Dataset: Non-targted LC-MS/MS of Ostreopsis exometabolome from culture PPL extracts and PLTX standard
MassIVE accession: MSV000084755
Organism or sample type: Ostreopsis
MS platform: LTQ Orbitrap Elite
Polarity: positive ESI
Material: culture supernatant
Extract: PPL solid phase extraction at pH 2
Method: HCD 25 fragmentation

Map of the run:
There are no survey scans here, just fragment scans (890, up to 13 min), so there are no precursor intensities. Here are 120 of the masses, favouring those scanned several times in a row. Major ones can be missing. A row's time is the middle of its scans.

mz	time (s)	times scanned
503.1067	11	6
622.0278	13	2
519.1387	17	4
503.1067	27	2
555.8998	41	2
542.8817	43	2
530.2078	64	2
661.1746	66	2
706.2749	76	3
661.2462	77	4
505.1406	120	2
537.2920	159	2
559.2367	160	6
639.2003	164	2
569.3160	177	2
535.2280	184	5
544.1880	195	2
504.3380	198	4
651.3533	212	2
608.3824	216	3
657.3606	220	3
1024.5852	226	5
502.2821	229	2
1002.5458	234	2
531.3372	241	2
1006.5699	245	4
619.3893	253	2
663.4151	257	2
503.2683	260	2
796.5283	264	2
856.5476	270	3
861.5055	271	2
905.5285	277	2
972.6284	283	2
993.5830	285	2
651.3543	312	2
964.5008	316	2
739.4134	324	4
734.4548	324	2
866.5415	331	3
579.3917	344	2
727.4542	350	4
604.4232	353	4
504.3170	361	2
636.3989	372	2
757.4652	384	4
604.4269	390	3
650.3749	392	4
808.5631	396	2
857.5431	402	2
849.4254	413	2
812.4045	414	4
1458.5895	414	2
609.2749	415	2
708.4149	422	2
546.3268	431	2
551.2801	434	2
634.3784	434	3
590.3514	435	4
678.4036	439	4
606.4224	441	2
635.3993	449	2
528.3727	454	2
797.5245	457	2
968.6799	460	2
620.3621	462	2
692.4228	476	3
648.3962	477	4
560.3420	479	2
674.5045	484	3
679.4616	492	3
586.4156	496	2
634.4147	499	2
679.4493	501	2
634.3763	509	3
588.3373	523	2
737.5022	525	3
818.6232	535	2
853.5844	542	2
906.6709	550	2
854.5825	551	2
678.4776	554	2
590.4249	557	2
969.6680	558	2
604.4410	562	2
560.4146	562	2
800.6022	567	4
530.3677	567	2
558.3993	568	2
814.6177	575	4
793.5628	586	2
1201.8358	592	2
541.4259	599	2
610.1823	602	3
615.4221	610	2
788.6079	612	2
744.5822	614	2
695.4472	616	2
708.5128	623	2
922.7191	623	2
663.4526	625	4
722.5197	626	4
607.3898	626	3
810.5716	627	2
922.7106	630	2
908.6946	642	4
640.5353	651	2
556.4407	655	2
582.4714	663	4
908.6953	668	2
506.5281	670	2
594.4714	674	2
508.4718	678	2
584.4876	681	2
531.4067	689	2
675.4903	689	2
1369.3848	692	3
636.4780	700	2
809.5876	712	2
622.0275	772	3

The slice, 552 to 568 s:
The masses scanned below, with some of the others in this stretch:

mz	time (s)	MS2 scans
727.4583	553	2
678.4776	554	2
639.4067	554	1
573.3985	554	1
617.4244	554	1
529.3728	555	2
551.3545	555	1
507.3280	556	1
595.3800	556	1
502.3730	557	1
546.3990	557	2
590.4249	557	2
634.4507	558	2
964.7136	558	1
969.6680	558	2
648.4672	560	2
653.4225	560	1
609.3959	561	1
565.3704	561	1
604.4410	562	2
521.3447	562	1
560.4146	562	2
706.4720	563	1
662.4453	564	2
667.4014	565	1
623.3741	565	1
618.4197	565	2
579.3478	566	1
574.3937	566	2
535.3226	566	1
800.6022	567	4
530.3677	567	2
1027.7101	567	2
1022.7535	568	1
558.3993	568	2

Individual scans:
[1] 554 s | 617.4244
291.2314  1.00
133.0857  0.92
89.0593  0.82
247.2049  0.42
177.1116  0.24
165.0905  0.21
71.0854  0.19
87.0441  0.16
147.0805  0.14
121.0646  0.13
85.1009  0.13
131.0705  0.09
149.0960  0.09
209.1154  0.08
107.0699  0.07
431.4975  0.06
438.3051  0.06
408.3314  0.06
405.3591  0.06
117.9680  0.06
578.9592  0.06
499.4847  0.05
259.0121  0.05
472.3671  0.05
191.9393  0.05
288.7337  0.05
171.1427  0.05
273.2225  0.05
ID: Likely Nonoxynol-9, CCCCCCCCCc1ccc(OCCOCCOCCOCCOCCOCCOCCOCCOCCO)cc1 (C33H60O10, [M+H]+).
Candidates for C33H60O10 [M+H]+, with the chance of each:
Nonoxynol-9, CCCCCCCCCc1ccc(OCCOCCOCCOCCOCCOCCOCCOCCOCCO)cc1 (0.72)
CCC(C)CC(C)(CC)c1ccc(OCCOCCOCCOCCOCCOCCOCCOCCOCCO)cc1 (0.04)
none of these (0.24)
Peak assignments:
71.0854 = C5H11+ (piece *CCCCC)
85.1009 = C6H13+ (piece *CCCCCC)
87.0441 = C4H7O2+
89.0593 = C4H9O2+ (piece *CCOCCO)
107.0699 = C4H11O3+ (piece *OCCOCCO)
121.0646 = C8H9O+
131.0705 = C6H11O3+
147.0805 = C10H11O+
149.0960 = C10H13O+
165.0905 = C10H13O2+
177.1116 = C8H17O4+ (piece *CCOCCOCCOCCO)
247.2049 = C17H27O+ (piece *CCOc1ccc(CCCCCCCCC)cc1)
291.2314 = C19H31O2+ (piece *CCOCCOc1ccc(CCCCCCCCC)cc1)

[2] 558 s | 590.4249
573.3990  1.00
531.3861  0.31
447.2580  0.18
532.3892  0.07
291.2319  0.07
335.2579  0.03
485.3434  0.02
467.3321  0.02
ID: [M+NH4]+ of C31H56O9; a weak lead is CCCCCCCCCc1ccc(OCCOCCOCCOCCOCCOCCOCCOCCO)cc1 or something close to it. This scan alone may not settle the call.
Candidates for C31H56O9 [M+NH4]+, with the chance of each:
CCCCCCCCCc1ccc(OCCOCCOCCOCCOCCOCCOCCOCCO)cc1 (0.27)
CCCCCCC(C)(C)c1ccc(OCCOCCOCCOCCOCCOCCOCCOCCO)cc1 (0.18)
none of these (0.55)
Peak assignments:
291.2319 = C19H31O2+
447.2580 = C22H39O9+
531.3861 = C29H55O8+ (C2H5NO lost)
573.3990 = C31H57O9+ (NH3 lost)

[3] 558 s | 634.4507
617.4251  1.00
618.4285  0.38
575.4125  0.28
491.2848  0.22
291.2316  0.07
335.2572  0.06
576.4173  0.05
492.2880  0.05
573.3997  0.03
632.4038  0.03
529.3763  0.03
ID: Appears at about the same time as scan 1, and the two masses fit one molecule, C33H60O10, as [M+H]+ there and [M+NH4]+ here. [M+NH4]+ of C33H60O10; best candidate, uncertain: Nonoxynol-9, CCCCCCCCCc1ccc(OCCOCCOCCOCCOCCOCCOCCOCCOCCO)cc1. This scan alone may not settle the call.
Candidates for C33H60O10 [M+NH4]+, with the chance of each:
Nonoxynol-9, CCCCCCCCCc1ccc(OCCOCCOCCOCCOCCOCCOCCOCCOCCO)cc1 (0.50)
CCCCCCC(C)(C)c1ccc(OCCOCCOCCOCCOCCOCCOCCOCCOCCO)cc1 (0.07)
CCC(C)CC(C)(CC)c1ccc(OCCOCCOCCOCCOCCOCCOCCOCCOCCO)cc1 (0.05)
CCC(C)CCC(CC)c1ccc(OCCOCCOCCOCCOCCOCCOCCOCCOCCO)cc1 (0.05)
none of these (0.33)
Peak assignments:
291.2316 = C19H31O2+
335.2572 = C21H35O3+
491.2848 = C24H43O10+
575.4125 = C31H59O9+ (C2H5NO lost)
617.4251 = C33H61O10+ (NH3 lost)

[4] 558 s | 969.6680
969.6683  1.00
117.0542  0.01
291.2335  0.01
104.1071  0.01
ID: Composition C48H98NaO17+; not identified further. This ion alone may not settle the call.

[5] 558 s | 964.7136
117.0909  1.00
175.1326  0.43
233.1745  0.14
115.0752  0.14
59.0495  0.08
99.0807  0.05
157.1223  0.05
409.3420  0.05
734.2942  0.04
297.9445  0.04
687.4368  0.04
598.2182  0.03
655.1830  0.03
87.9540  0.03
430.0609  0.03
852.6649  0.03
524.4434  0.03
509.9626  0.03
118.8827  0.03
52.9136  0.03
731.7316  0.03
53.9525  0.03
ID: Likely CC(O)COC(C)COC(C)COC(C)COC(C)COC(C)COC(C)COC(C)COC(C)COC(C)COC(C)COC(C)COC(C)COC(C)COC(C)COC(C)CO (C48H98O17, [M+NH4]+). Likely class: Organooxygen compounds.
Candidates for C48H98O17 [M+NH4]+, with the chance of each:
CC(O)COC(C)COC(C)COC(C)COC(C)COC(C)COC(C)COC(C)COC(C)COC(C)COC(C)COC(C)COC(C)COC(C)COC(C)COC(C)CO (0.73)
none of these (0.27)
Peak assignments:
59.0495 = C3H7O+
99.0807 = C6H11O+
115.0752 = C6H11O2+
117.0909 = C6H13O2+
157.1223 = C9H17O2+
175.1326 = C9H19O3+
233.1745 = C12H25O4+

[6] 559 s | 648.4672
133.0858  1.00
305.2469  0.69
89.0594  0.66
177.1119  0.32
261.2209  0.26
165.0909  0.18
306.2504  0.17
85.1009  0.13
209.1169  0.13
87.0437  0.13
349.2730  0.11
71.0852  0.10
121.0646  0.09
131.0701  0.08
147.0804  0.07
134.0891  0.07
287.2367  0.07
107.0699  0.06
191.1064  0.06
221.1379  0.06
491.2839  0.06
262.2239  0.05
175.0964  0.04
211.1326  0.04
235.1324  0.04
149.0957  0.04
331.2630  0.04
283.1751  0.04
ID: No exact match. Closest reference: Nonoxynol-9, CCCCCCCCCc1ccc(OCCOCCOCCOCCOCCOCCOCCOCCOCCO)cc1 ([M+NH4]+ 634.4525), shifted by +14.0157 (+CH2). Likely C34H62O10, observed as [M+NH4]+. Reads as one more CH2 (methylated form or homolog). Treat the relationship as a lead only.
Peak assignments:
71.0852 = C5H11+
85.1009 = C6H13+
87.0437 = C4H7O2+
107.0699 = C4H11O3+
121.0646 = C8H9O+
131.0701 = C6H11O3+
147.0804 = C10H11O+
149.0957 = C10H13O+
165.0909 = C10H13O2+
175.0964 = C8H15O4+
191.1064 = C12H15O2+
209.1169 = C12H17O3+
211.1326 = C12H19O3+
261.2209 = C18H29O+
287.2367 = C20H31O+
305.2469 = C20H33O2+
349.2730 = C22H37O3+
491.2839 = C24H43O10+

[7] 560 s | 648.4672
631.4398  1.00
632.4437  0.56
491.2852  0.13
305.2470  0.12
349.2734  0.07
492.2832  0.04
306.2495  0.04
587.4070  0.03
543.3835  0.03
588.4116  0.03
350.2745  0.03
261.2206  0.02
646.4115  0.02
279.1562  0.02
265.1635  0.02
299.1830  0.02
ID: Ion C34H66NO10+, likely [M+NH4]+ of C34H62O10; structure open.
Candidates for C34H62O10 [M+NH4]+, with the chance of each:
CCCCCCCCCCc1ccc(OCCOCCOCCOCCOCCOCCOCCOCCOCCO)cc1 (in silico) (0.16)
CCC(C)(C)c1ccc(OCCOCCOCCOCCOCCOCCOCCOCCOCCO)c(C(C)(C)CC)c1 (0.07)
none of these (0.77)
Peak assignments:
305.2470 = C20H33O2+
349.2734 = C22H37O3+
491.2852 = C24H43O10+
631.4398 = C34H63O10+ (NH3 lost)

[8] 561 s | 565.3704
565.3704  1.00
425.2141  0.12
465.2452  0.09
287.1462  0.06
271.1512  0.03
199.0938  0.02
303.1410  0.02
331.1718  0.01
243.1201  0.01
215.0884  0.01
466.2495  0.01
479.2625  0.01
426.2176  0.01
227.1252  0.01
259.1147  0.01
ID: Ion C30H54NaO8+, likely [M+Na]+ of C30H54O8; structure open. This ion alone may not settle the call.
Peak assignments:
199.0938 = C8H16NaO4+
215.0884 = C8H16NaO5+
227.1252 = C10H20NaO4+
243.1201 = C10H20NaO5+
259.1147 = C10H20NaO6+
271.1512 = C12H24NaO5+
287.1462 = C12H24NaO6+
303.1410 = C12H24NaO7+
331.1718 = C14H28NaO7+
425.2141 = C20H34NaO8+
465.2452 = C23H38NaO8+
479.2625 = C24H40NaO8+ (C6H14 lost)
565.3704 = C30H54NaO8+ precursor

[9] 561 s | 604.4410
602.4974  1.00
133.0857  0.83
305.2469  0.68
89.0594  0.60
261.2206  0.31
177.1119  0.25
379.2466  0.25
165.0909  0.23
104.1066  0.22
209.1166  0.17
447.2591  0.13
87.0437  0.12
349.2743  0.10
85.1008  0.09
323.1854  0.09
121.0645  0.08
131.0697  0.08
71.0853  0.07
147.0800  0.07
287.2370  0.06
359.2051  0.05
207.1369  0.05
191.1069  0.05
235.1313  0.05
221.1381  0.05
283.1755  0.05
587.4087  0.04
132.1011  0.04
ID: Tentative composition C32H62NO9+.
Candidates for C32H58O9 [M+NH4]+, with the chance of each:
CCCCCCCCCCOCCOCCOCCOCCOCCOCCOCCOCCOc1ccccc1 (0.15)
none of these (0.85)
Peak assignments:
71.0853 = C5H11+
85.1008 = C6H13+
87.0437 = C4H7O2+
104.1066 = C5H14NO+
121.0645 = C8H9O+
131.0697 = C6H11O3+
132.1011 = C6H14NO2+
147.0800 = C10H11O+
165.0909 = C10H13O2+
191.1069 = C12H15O2+
207.1369 = C13H19O2+
209.1166 = C12H17O3+
235.1313 = C14H19O3+
261.2206 = C18H29O+
283.1755 = C12H27O7+
287.2370 = C20H31O+
305.2469 = C20H33O2+
323.1854 = C18H27O5+
359.2051 = C18H31O7+
447.2591 = C22H39O9+

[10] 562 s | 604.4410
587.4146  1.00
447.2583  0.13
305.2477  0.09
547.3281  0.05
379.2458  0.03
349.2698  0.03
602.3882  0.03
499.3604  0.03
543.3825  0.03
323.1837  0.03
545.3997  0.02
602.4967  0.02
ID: Tentative composition C32H62NO9+. This scan alone may not settle the call.
Candidates for C32H58O9 [M+NH4]+, with the chance of each:
CCCCCCCCCCOCCOCCOCCOCCOCCOCCOCCOCCOc1ccccc1 (0.12)
none of these (0.88)
Peak assignments:
305.2477 = C20H33O2+
447.2583 = C22H39O9+
587.4146 = C32H59O9+ (NH3 lost)

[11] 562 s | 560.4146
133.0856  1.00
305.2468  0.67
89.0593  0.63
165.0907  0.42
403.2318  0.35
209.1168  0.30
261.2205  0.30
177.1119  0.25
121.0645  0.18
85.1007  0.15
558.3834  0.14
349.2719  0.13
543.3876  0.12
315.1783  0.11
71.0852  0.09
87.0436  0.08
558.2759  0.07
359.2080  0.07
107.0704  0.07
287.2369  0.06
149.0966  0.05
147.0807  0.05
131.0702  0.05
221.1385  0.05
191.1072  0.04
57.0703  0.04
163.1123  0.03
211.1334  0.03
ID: Comes out with scan 8, and the two masses fit one molecule, C30H54O8, as [M+Na]+ there and [M+NH4]+ here. That would make the ion C30H58NO8+.
Peak assignments:
57.0703 = C4H9+
71.0852 = C5H11+
85.1007 = C6H13+
87.0436 = C4H7O2+
107.0704 = C4H11O3+
121.0645 = C8H9O+
131.0702 = C6H11O3+
147.0807 = C10H11O+
149.0966 = C10H13O+
165.0907 = C10H13O2+
191.1072 = C12H15O2+
209.1168 = C12H17O3+
261.2205 = C18H29O+
287.2369 = C20H31O+
305.2468 = C20H33O2+
315.1783 = C16H27O6+
403.2318 = C20H35O8+
543.3876 = C30H55O8+ (NH3 lost)

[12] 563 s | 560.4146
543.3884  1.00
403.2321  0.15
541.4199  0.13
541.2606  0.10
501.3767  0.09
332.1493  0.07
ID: Elutes with scan 8, and the two masses fit one molecule, C30H54O8, as [M+Na]+ there and [M+NH4]+ here. So this ion is probably C30H58NO8+.
Peak assignments:
403.2321 = C20H35O8+
501.3767 = C28H53O7+ (C2H5NO lost)
543.3884 = C30H55O8+ (NH3 lost)

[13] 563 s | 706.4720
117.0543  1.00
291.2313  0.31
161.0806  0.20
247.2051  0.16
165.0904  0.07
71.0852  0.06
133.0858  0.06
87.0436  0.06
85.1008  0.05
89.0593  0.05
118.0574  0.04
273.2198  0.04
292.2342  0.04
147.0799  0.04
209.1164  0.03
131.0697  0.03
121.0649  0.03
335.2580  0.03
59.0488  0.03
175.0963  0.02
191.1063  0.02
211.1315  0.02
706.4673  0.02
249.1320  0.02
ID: [M+NH4]+ of C36H64O12; best candidate, uncertain: CCCCCCCCCc1ccc(OCCOCCOCCOCCOCCOCCOCCOCCOCCOCC(=O)OC)cc1. Likely class: Phenol ethers.
Candidates for C36H64O12 [M+NH4]+, with the chance of each:
CCCCCCCCCc1ccc(OCCOCCOCCOCCOCCOCCOCCOCCOCCOCC(=O)OC)cc1 (0.61)
CCCCCCCCCc1ccc(OCCOCCOCCOCCOCCOCCOCCOCCOCCOCCC(=O)O)cc1 (0.06)
none of these (0.33)
Peak assignments:
71.0852 = C5H11+
85.1008 = C6H13+
87.0436 = C4H7O2+
89.0593 = C4H9O2+
117.0543 = C5H9O3+
161.0806 = C7H13O4+
165.0904 = C10H13O2+
247.2051 = C17H27O+
291.2313 = C19H31O2+
706.4673 = C36H68NO12+ precursor

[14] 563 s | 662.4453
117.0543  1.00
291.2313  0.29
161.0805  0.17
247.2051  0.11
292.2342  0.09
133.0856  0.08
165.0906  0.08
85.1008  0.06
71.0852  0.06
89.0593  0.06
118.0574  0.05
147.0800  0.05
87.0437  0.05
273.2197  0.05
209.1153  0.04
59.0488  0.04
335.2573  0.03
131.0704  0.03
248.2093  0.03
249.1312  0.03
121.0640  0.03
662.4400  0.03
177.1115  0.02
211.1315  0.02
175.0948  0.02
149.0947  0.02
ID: [M+NH4]+ of C34H60O11; a weak lead is CCCCCCCCCc1ccc(OCCOCCOCCOCCOCCOCCOCCOCCOCC(=O)OC)cc1 or something close to it.
Candidates for C34H60O11 [M+NH4]+, with the chance of each:
CCCCCCCCCc1ccc(OCCOCCOCCOCCOCCOCCOCCOCCOCC(=O)OC)cc1 (0.40)
CCCCCCCCCc1ccc(OCCOCCOCCOCCOCCOCCOCCOCCOCCC(=O)O)cc1 (0.05)
CCC(C)(C)CC(C)(C)c1ccc(OCCOCCOCCOCCOCCOCCOCCOCCOCC(=O)OC)cc1 (in silico) (0.03)
none of these (0.52)
Peak assignments:
71.0852 = C5H11+
85.1008 = C6H13+
87.0437 = C4H7O2+
89.0593 = C4H9O2+
117.0543 = C5H9O3+
147.0800 = C10H11O+
161.0805 = C7H13O4+
165.0906 = C10H13O2+
247.2051 = C17H27O+
273.2197 = C19H29O+
291.2313 = C19H31O2+
662.4400 = C34H64NO11+ precursor

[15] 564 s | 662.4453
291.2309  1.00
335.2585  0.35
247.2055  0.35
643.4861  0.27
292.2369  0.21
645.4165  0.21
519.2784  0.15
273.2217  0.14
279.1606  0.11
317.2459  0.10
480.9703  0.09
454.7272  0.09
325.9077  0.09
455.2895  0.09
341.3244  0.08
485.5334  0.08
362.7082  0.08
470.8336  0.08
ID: [M+NH4]+ of C34H60O11; a weak lead is CCCCCCCCCc1ccc(OCCOCCOCCOCCOCCOCCOCCOCCOCC(=O)OC)cc1 or something close to it. This scan alone may not settle the call.
Candidates for C34H60O11 [M+NH4]+, with the chance of each:
CCCCCCCCCc1ccc(OCCOCCOCCOCCOCCOCCOCCOCCOCC(=O)OC)cc1 (0.36)
CCCCCCCCCc1ccc(OCCOCCOCCOCCOCCOCCOCCOCCOCCC(=O)O)cc1 (0.05)
none of these (0.59)
Peak assignments:
247.2055 = C17H27O+
273.2217 = C19H29O+
279.1606 = C19H21NO+•
291.2309 = C19H31O2+
317.2459 = C21H33O2+
335.2585 = C21H35O3+
519.2784 = C25H43O11+
645.4165 = C34H61O11+ (NH3 lost)

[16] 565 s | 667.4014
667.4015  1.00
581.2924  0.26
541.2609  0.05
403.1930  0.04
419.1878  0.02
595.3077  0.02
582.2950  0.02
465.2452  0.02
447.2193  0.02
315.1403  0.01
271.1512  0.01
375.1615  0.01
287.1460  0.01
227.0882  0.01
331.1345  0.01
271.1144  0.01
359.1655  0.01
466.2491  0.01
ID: Elutes with scan 14, and the two masses fit one molecule, C34H60O11, as [M+NH4]+ there and [M+Na]+ here. [M+Na]+ of C34H60O11; a weak lead is CCCCCCCCCc1ccc(OCCOCCOCCOCCOCCOCCOCCOCCOCC(=O)OC)cc1 or something close to it. This ion alone may not settle the call.
Peak assignments:
271.1512 = C12H24NaO5+
315.1403 = C13H24NaO7+
403.1930 = C17H32NaO9+
419.1878 = C17H32NaO10+
447.2193 = C19H36NaO10+
465.2452 = C23H38NaO8+
541.2609 = C25H42NaO11+
581.2924 = C28H46NaO11+ (C6H14 lost)
595.3077 = C29H48NaO11+ (C5H12 lost)
667.4015 = C34H60NaO11+ precursor

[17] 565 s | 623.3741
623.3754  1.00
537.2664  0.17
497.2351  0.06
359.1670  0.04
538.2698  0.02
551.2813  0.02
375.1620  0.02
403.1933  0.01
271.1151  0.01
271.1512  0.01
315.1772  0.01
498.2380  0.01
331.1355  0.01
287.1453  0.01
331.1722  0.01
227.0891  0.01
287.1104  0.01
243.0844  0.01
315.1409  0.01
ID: [M+Na]+ of C32H56O10; a weak lead is CCCCCCCCCc1ccc(OCCOCCOCCOCCOCCOCCOCCOCC(=O)OC)cc1 or something close to it. This ion alone may not settle the call.
Peak assignments:
271.1151 = C11H20NaO6+
271.1512 = C12H24NaO5+
315.1772 = C14H28NaO6+
331.1355 = C13H24NaO8+
359.1670 = C15H28NaO8+
375.1620 = C15H28NaO9+
403.1933 = C17H32NaO9+
497.2351 = C23H38NaO10+
537.2664 = C26H42NaO10+ (C6H14 lost)
551.2813 = C27H44NaO10+ (C5H12 lost)
623.3754 = C32H56NaO10+ precursor

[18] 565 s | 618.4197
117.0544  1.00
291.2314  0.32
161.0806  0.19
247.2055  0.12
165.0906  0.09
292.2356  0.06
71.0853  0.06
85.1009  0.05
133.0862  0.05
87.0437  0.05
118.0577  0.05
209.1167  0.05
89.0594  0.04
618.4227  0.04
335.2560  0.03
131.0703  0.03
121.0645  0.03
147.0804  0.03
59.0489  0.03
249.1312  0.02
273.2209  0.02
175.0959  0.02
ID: Comes out with scan 17, and together they fit one molecule, C32H56O10, as [M+Na]+ there and [M+NH4]+ here. [M+NH4]+ of C32H56O10; a weak lead is CCCCCCCCCc1ccc(OCCOCCOCCOCCOCCOCCOCCOCC(=O)OC)cc1 or something close to it.
Candidates for C32H56O10 [M+NH4]+, with the chance of each:
CCCCCCCCCc1ccc(OCCOCCOCCOCCOCCOCCOCCOCC(=O)OC)cc1 (0.35)
CCCCCCCCCc1ccc(OCCOCCOCCOCCOCCOCCOCCOCCC(=O)O)cc1 (0.07)
none of these (0.58)
Peak assignments:
71.0853 = C5H11+
85.1009 = C6H13+
87.0437 = C4H7O2+
117.0544 = C5H9O3+
161.0806 = C7H13O4+
165.0906 = C10H13O2+
209.1167 = C12H17O3+
247.2055 = C17H27O+
291.2314 = C19H31O2+
618.4227 = C32H60NO10+ precursor

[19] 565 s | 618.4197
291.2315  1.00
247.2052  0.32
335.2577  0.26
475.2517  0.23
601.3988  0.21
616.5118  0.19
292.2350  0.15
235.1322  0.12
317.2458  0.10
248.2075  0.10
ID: Elutes with scan 17, and the two masses fit one molecule, C32H56O10, as [M+Na]+ there and [M+NH4]+ here. [M+NH4]+ of C32H56O10; a weak lead is CCCCCCCCCc1ccc(OCCOCCOCCOCCOCCOCCOCCOCC(=O)OC)cc1 or something close to it. This scan alone may not settle the call.
Candidates for C32H56O10 [M+NH4]+, with the chance of each:
CCCCCCCCCc1ccc(OCCOCCOCCOCCOCCOCCOCCOCC(=O)OC)cc1 (0.31)
CCCCCCCCCc1ccc(OCCOCCOCCOCCOCCOCCOCCOCCC(=O)O)cc1 (0.06)
none of these (0.63)
Peak assignments:
235.1322 = C14H19O3+
247.2052 = C17H27O+
291.2315 = C19H31O2+
317.2458 = C21H33O2+
335.2577 = C21H35O3+
475.2517 = C23H39O10+

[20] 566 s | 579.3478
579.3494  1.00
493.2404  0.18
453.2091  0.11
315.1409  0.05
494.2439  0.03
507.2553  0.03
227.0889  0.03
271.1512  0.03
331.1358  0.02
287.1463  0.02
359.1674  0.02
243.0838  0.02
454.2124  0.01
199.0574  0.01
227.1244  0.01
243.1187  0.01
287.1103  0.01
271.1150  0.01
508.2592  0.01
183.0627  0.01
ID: [M+Na]+ of C30H52O9; a weak lead is CCCCCCCCCc1ccc(OCCOCCOCCOCCOCCOCCOCC(=O)OC)cc1 or something close to it. This ion alone may not settle the call.
Peak assignments:
199.0574 = C7H12NaO5+
227.0889 = C9H16NaO5+
227.1244 = C10H20NaO4+
243.0838 = C9H16NaO6+
243.1187 = C10H20NaO5+
271.1512 = C12H24NaO5+
287.1103 = C11H20NaO7+
287.1463 = C12H24NaO6+
315.1409 = C13H24NaO7+
331.1358 = C13H24NaO8+
359.1674 = C15H28NaO8+
453.2091 = C21H34NaO9+
493.2404 = C24H38NaO9+ (C6H14 lost)
507.2553 = C25H40NaO9+ (C5H12 lost)
579.3494 = C30H52NaO9+ precursor

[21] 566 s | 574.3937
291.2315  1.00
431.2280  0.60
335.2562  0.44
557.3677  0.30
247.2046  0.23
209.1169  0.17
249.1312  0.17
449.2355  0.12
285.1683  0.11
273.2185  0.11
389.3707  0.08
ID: Elutes with scan 20, and the two masses fit one molecule, C30H52O9, as [M+Na]+ there and [M+NH4]+ here. Without that clue: Likely CCCCCCCCCc1ccc(OCCOCCOCCOCCOCCOCCOCCC(=O)O)cc1 (C30H52O9, [M+NH4]+).
Candidates for C30H52O9 [M+NH4]+, with the chance of each:
CCCCCCCCCc1ccc(OCCOCCOCCOCCOCCOCCOCCC(=O)O)cc1 (0.71)
none of these (0.29)
Peak assignments:
209.1169 = C12H17O3+
247.2046 = C17H27O+ (piece *CCOc1ccc(CCCCCCCCC)cc1)
285.1683 = C15H25O5+
291.2315 = C19H31O2+ (piece *CCOCCOc1ccc(CCCCCCCCC)cc1)
335.2562 = C21H35O3+ (piece *CCOCCOCCOc1ccc(CCCCCCCCC)cc1)
431.2280 = C21H35O9+ (piece *c1ccc(OCCOCCOCCOCCOCCOCCOCCC(=O)O)cc1)
557.3677 = C30H53O9+ (NH3 lost)

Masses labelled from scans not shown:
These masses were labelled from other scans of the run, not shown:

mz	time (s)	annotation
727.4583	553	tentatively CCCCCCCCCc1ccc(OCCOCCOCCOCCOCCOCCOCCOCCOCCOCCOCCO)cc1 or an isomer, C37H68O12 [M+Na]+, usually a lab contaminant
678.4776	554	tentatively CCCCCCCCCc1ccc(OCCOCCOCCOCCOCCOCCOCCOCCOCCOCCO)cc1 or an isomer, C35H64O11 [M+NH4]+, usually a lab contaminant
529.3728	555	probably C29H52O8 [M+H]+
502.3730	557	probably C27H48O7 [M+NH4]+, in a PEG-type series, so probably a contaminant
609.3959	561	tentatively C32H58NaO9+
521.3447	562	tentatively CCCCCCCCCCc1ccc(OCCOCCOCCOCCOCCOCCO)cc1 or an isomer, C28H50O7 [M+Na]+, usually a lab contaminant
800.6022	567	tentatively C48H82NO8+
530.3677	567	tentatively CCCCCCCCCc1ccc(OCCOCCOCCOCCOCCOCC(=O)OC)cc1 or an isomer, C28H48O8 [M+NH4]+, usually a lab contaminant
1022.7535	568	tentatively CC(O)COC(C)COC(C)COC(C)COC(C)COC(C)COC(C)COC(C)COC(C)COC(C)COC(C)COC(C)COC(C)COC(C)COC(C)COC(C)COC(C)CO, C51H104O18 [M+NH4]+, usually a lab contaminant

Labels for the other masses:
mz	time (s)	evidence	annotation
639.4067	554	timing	probably [M+Na]+ of the molecule that gives 617.4244 (likely Nonoxynol-9), usually a lab contaminant
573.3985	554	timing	probably [M+H]+ of the molecule that gives 590.4249 (tentatively CCCCCCCCCc1ccc(OCCOCCOCCOCCOCCOCCOCCOCCO)cc1 or an isomer), usually a lab contaminant
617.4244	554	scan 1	likely Nonoxynol-9, C33H60O10 [M+H]+, usually a lab contaminant
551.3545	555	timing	probably [M+Na]+ of the molecule that gives 529.3728 (C29H52O8)
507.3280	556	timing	probably [M+Na]+ of the molecule that gives 502.3730 (C27H48O7), in a PEG-type series, so probably a contaminant
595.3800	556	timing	probably [M+Na]+ of the molecule that gives 590.4249 (tentatively CCCCCCCCCc1ccc(OCCOCCOCCOCCOCCOCCOCCOCCO)cc1 or an isomer), usually a lab contaminant
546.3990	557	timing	probably [M+NH4]+ of the molecule that gives 529.3728 (C29H52O8)
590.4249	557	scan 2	tentatively CCCCCCCCCc1ccc(OCCOCCOCCOCCOCCOCCOCCOCCO)cc1 or an isomer, C31H56O9 [M+NH4]+, usually a lab contaminant
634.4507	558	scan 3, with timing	probably [M+NH4]+ of the molecule that gives 617.4244 (likely Nonoxynol-9), usually a lab contaminant
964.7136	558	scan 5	likely CC(O)COC(C)COC(C)COC(C)COC(C)COC(C)COC(C)COC(C)COC(C)COC(C)COC(C)COC(C)COC(C)COC(C)COC(C)COC(C)CO, C48H98O17 [M+NH4]+, usually a lab contaminant
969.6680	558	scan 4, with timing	probably [M+Na]+ of the molecule that gives 964.7136 (C48H98O17), usually a lab contaminant
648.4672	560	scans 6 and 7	probably C34H62O10 [M+NH4]+
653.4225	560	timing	probably [M+Na]+ of the molecule that gives 648.4672 (C34H62O10)
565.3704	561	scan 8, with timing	probably [M+Na]+ of the molecule that gives 560.4146 (C30H54O8)
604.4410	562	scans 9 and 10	tentatively C32H62NO9+
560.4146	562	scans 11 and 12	probably C30H54O8 [M+NH4]+
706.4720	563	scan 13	tentatively CCCCCCCCCc1ccc(OCCOCCOCCOCCOCCOCCOCCOCCOCCOCC(=O)OC)cc1, C36H64O12 [M+NH4]+, usually a lab contaminant
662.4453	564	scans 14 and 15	tentatively CCCCCCCCCc1ccc(OCCOCCOCCOCCOCCOCCOCCOCCOCC(=O)OC)cc1 or an isomer, C34H60O11 [M+NH4]+, usually a lab contaminant
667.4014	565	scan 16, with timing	probably [M+Na]+ of the molecule that gives 662.4453 (C34H60O11), usually a lab contaminant
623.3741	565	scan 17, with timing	probably [M+Na]+ of the molecule that gives 618.4197 (C32H56O10), usually a lab contaminant
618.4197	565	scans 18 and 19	tentatively CCCCCCCCCc1ccc(OCCOCCOCCOCCOCCOCCOCCOCC(=O)OC)cc1 or an isomer, C32H56O10 [M+NH4]+, usually a lab contaminant
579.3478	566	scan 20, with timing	tentatively CCCCCCCCCc1ccc(OCCOCCOCCOCCOCCOCCOCC(=O)OC)cc1 or an isomer, C30H52O9 [M+Na]+, usually a lab contaminant, though it may just be [M+Na]+ of the molecule that gives 574.3937 (C30H52O9), usually a lab contaminant
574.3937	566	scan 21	likely CCCCCCCCCc1ccc(OCCOCCOCCOCCOCCOCCOCCC(=O)O)cc1, C30H52O9 [M+NH4]+, usually a lab contaminant
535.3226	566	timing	probably [M+Na]+ of the molecule that gives 530.3677 (tentatively CCCCCCCCCc1ccc(OCCOCCOCCOCCOCCOCC(=O)OC)cc1 or an isomer), usually a lab contaminant
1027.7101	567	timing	probably [M+Na]+ of the molecule that gives 1022.7535 (C51H104O18), usually a lab contaminant
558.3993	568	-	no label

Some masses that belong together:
- At 554 s, 3 masses probably come from one molecule, likely Nonoxynol-9 (C33H60O10), usually a lab contaminant: 617.4244 [M+H]+, 639.4067 [M+Na]+ and 634.4507 [M+NH4]+.
- At 555 s, 3 masses probably come from one molecule, C29H52O8: 529.3728 [M+H]+, 551.3545 [M+Na]+ and 546.3990 [M+NH4]+.
- At 557 s, 2 masses probably come from one molecule, C27H48O7, in a PEG-type series, so probably a contaminant: 502.3730 [M+NH4]+ and 507.3280 [M+Na]+.
- At 557 s, 3 masses probably come from one molecule, tentatively CCCCCCCCCc1ccc(OCCOCCOCCOCCOCCOCCOCCOCCO)cc1 or an isomer (C31H56O9), usually a lab contaminant: 590.4249 [M+NH4]+, 573.3985 [M+H]+ and 595.3800 [M+Na]+.
- At 558 s, 2 masses probably come from one molecule, likely CC(O)COC(C)COC(C)COC(C)COC(C)COC(C)COC(C)COC(C)COC(C)COC(C)COC(C)COC(C)COC(C)COC(C)COC(C)COC(C)CO (C48H98O17), usually a lab contaminant: 964.7136 [M+NH4]+ and 969.6680 [M+Na]+.
- At 560 s, 2 masses probably come from one molecule, C34H62O10: 648.4672 [M+NH4]+ and 653.4225 [M+Na]+.
- At 562 s, 2 masses probably come from one molecule, C30H54O8: 560.4146 [M+NH4]+ and 565.3704 [M+Na]+.
- At 564 s, 2 masses probably come from one molecule, tentatively CCCCCCCCCc1ccc(OCCOCCOCCOCCOCCOCCOCCOCCOCC(=O)OC)cc1 or an isomer (C34H60O11), usually a lab contaminant: 662.4453 [M+NH4]+ and 667.4014 [M+Na]+.
- At 565 s, 2 masses probably come from one molecule, tentatively CCCCCCCCCc1ccc(OCCOCCOCCOCCOCCOCCOCCOCC(=O)OC)cc1 or an isomer (C32H56O10), usually a lab contaminant: 618.4197 [M+NH4]+ and 623.3741 [M+Na]+.
- At 567 s, 2 masses probably come from one molecule, tentatively CCCCCCCCCc1ccc(OCCOCCOCCOCCOCCOCC(=O)OC)cc1 or an isomer (C28H48O8), usually a lab contaminant: 530.3677 [M+NH4]+ and 535.3226 [M+Na]+.
- At 568 s, 2 masses probably come from one molecule, tentatively CC(O)COC(C)COC(C)COC(C)COC(C)COC(C)COC(C)COC(C)COC(C)COC(C)COC(C)COC(C)COC(C)COC(C)COC(C)COC(C)COC(C)CO (C51H104O18), usually a lab contaminant: 1022.7535 [M+NH4]+ and 1027.7101 [M+Na]+.